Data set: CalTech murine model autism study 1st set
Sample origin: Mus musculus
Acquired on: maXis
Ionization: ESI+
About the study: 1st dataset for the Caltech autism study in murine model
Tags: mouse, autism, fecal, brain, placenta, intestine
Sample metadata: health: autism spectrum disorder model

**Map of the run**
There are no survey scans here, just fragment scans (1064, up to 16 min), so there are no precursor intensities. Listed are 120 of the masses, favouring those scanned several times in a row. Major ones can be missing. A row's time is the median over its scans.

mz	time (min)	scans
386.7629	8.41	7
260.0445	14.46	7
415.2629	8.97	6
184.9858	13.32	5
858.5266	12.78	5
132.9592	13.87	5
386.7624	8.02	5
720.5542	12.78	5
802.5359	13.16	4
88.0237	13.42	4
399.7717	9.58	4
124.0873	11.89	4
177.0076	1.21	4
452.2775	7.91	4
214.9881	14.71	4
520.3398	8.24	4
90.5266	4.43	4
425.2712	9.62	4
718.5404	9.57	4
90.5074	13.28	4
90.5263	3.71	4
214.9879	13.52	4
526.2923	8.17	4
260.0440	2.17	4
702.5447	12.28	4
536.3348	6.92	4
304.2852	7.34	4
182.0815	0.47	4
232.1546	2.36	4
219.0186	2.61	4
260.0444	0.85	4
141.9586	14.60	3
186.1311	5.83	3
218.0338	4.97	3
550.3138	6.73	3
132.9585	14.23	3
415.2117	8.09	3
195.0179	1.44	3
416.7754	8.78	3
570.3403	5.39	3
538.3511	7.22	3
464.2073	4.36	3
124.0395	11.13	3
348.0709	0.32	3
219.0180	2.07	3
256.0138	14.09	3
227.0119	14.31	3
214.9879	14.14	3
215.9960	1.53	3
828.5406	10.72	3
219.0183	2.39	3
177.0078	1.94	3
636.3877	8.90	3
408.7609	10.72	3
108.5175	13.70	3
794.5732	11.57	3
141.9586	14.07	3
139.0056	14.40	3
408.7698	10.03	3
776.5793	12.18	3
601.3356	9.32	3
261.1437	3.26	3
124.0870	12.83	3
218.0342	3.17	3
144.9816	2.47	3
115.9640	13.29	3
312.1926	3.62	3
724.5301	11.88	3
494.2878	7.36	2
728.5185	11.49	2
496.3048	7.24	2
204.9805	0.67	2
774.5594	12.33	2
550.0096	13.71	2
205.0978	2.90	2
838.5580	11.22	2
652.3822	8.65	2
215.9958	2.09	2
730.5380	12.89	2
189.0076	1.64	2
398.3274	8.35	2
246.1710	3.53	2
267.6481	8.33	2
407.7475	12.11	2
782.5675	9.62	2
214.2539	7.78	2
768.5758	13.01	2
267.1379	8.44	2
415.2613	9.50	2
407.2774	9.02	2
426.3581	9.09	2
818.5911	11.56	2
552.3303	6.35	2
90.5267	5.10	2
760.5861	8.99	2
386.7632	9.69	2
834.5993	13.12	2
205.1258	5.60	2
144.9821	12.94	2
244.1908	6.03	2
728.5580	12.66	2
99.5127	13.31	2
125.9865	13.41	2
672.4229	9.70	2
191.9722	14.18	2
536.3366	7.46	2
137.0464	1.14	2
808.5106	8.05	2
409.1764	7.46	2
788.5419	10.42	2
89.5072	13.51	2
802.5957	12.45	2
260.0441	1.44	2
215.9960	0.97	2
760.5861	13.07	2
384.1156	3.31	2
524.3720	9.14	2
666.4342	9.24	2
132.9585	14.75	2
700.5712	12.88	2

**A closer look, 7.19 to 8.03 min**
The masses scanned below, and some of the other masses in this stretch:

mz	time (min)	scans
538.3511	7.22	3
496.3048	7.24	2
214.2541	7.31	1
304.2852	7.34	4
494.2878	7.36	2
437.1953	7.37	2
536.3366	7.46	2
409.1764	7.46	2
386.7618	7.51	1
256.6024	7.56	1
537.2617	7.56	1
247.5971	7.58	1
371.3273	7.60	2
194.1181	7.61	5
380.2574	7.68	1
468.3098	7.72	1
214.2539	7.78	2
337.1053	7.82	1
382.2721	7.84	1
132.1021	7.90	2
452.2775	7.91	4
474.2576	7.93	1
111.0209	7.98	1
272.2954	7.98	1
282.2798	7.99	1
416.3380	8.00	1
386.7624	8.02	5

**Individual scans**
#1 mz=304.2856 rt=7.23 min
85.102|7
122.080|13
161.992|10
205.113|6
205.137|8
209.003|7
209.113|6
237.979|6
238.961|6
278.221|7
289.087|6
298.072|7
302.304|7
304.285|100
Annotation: Tentative composition C17H38NO3+. A better scan would help confirm this.

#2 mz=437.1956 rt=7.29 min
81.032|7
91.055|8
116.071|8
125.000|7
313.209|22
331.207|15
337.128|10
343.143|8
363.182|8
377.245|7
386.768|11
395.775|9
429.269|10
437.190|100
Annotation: Unknown.

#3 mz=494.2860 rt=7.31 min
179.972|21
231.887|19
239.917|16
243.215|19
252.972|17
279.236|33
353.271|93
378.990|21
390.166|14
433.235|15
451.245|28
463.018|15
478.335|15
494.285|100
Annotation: Fragment formulas: 451.245 C21H40O8P+, 433.235 C21H38O7P+. Tentative composition C23H45NO8P+.

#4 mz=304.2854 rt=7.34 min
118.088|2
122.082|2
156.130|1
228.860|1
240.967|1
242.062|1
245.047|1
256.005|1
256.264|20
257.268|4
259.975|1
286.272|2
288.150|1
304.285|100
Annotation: Tentative composition C17H38NO3+. A better scan would help confirm this. Estimated probability 0.79.

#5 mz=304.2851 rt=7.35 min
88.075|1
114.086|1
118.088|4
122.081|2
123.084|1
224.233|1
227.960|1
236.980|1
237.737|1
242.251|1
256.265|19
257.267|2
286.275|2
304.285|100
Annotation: Precursor loses H2O to 286.275. Tentative composition C17H38NO3+. A better scan would help confirm this.

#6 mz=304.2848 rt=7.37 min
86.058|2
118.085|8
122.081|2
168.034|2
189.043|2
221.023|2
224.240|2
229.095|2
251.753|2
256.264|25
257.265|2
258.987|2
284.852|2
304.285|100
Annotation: Tentative composition C17H38NO3+. Estimated probability 0.83.

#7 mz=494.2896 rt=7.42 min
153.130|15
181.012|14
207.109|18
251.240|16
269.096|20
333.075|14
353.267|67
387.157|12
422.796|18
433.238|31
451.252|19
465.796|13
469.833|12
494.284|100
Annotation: Candidate ion formulas, none certain: C30H40NO5+, score 0.10.

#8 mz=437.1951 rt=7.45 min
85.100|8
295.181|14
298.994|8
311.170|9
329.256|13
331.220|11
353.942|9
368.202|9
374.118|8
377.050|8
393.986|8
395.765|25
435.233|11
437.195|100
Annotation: No annotation.

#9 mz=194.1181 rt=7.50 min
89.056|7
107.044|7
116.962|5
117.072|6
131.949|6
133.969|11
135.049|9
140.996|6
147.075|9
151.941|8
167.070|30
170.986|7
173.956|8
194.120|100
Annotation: No annotation.

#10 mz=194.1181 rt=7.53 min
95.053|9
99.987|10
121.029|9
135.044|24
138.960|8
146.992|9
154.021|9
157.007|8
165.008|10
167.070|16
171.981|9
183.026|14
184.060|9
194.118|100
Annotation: Precursor loses C3H9N to 135.044. Tentative composition C11H16NO2+. A better scan would help confirm this.

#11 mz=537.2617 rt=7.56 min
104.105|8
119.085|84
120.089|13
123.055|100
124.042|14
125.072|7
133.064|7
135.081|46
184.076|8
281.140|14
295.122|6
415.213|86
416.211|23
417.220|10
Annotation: Candidate ion formulas, none certain: C27H41N2O7S+, score 0.11.

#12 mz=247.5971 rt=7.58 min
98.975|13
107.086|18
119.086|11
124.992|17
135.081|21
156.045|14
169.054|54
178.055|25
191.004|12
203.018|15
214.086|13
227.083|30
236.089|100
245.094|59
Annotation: No confident match or formula.

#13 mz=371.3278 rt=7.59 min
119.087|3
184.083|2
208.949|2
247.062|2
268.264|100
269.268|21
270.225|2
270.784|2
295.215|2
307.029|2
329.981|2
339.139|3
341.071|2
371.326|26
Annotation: Tentative composition C21H43N2O3+. A better scan would help confirm this. Estimated probability 0.82.

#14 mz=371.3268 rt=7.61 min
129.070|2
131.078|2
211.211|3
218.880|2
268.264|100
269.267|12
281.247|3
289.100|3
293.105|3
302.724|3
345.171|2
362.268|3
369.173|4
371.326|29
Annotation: Tentative composition C21H43N2O3+. A better scan would help confirm this. Estimated probability 0.82.

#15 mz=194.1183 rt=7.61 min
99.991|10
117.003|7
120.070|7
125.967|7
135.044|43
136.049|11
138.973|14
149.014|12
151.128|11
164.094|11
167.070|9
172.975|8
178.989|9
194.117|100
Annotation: Precursor loses C3H9N to 135.044. Tentative composition C11H16NO2+. A better scan would help confirm this.

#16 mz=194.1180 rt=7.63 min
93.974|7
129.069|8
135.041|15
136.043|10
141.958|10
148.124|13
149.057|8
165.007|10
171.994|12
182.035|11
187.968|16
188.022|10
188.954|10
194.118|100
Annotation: Tentative composition C11H16NO2+. A better scan would help confirm this.

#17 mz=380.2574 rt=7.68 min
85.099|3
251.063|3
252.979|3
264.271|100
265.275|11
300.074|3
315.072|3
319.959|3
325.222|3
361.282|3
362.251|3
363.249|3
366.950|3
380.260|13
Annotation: Ion formula C18H39NO5P+; adduct and structure open. A better scan would help confirm this. Some main peaks are unassigned, so the spectrum may be mixed.

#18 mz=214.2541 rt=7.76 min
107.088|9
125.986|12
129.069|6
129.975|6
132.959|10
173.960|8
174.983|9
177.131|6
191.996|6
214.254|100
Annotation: Tentative composition C14H32N+. A better scan would help confirm this.

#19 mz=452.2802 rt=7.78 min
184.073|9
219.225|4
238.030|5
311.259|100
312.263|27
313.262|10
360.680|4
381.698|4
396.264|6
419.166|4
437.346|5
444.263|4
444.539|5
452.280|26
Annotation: Precursor loses C2H8NO4P to 311.259. Ion formula C21H43NO7P+; adduct and structure open. A better scan would help confirm this. Estimated probability 0.94.

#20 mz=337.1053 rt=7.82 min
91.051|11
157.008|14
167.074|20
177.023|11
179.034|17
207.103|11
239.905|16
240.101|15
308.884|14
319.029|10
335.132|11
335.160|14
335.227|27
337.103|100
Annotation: Tentative composition C18H18NaO5+. Another ion of the same compound would help confirm this.

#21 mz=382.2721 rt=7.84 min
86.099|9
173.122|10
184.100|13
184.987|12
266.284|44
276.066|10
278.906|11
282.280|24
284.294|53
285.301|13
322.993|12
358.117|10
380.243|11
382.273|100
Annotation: Precursor loses H3PO4 to 284.294. Tentatively the lipid SPBP 18:0;O2 (C18H40NO5P, [M+H]+).

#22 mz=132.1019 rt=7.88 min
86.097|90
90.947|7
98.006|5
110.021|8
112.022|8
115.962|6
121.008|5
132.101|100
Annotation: Precursor loses CH2O2 to 86.097. Likely formula C6H13NO2 ([M+H]+, ion C6H14NO2+). A better scan would help confirm this. Estimated probability 0.93.
Possible structures for C6H13NO2 [M+H]+ (probability): 0.45 Leucine, CC(C)CC(N)C(=O)O; 0.09 Isoleucine, CCC(C)C(N)C(=O)O; 0.46 none of these

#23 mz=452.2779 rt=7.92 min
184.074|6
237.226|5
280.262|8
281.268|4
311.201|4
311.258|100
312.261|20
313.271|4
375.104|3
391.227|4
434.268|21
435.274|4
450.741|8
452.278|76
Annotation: Precursor loses H2O to 434.268, C2H8NO4P to 311.258. Ion formula C21H43NO7P+; adduct and structure open. A better scan would help confirm this. Estimated probability 0.93.

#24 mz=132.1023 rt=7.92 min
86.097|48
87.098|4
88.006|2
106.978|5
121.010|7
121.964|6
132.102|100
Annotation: Precursor loses CH2O2 to 86.097. Tentatively Leucine, CC(C)CC(N)C(=O)O or a related isomer (C6H13NO2, [M+H]+). Estimated probability 0.66. Likely class: Carboxylic acids and derivatives. A better scan would help confirm this.

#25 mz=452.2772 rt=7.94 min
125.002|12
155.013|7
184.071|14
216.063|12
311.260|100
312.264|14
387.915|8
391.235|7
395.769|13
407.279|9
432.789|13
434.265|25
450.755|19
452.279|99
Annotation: Precursor loses H2O to 434.265, C2H8NO4P to 311.260. Ion formula C21H43NO7P+; adduct and structure open.

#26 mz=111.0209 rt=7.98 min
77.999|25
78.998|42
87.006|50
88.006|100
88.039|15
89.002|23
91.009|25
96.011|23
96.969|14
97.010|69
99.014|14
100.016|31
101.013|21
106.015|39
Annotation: Not annotated.

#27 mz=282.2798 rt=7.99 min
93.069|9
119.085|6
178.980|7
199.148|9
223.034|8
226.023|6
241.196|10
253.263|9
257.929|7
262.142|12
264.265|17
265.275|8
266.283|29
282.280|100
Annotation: Tentative composition C18H36NO+.

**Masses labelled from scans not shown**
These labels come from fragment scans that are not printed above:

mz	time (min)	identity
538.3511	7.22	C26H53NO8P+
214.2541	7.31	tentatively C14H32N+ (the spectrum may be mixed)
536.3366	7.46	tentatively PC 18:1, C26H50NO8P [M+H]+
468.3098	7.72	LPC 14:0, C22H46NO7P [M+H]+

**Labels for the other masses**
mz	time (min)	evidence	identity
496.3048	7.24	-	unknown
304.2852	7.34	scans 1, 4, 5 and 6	tentatively C17H38NO3+
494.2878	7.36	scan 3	tentatively C23H45NO8P+
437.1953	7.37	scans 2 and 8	unknown
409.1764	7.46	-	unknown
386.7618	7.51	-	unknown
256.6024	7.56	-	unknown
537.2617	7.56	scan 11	unknown
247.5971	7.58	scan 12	unknown
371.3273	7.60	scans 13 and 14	tentatively C21H43N2O3+
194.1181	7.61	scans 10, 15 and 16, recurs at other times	tentatively C11H16NO2+ (perhaps background, or a peak's tail)
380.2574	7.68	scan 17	probably C18H39NO5P+ (the spectrum may be mixed)
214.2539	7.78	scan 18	tentatively C14H32N+
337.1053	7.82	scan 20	tentatively C18H18NaO5+
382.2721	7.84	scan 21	tentatively SPBP 18:0;O2, C18H40NO5P [M+H]+
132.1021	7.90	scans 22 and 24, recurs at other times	tentatively Leucine or an isomer, C6H13NO2 [M+H]+ (perhaps background, or a peak's tail)
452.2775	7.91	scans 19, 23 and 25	probably C21H43NO7P+
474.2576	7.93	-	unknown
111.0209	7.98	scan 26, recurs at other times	unknown (perhaps background, or a peak's tail)
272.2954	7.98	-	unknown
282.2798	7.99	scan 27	tentatively C18H36NO+
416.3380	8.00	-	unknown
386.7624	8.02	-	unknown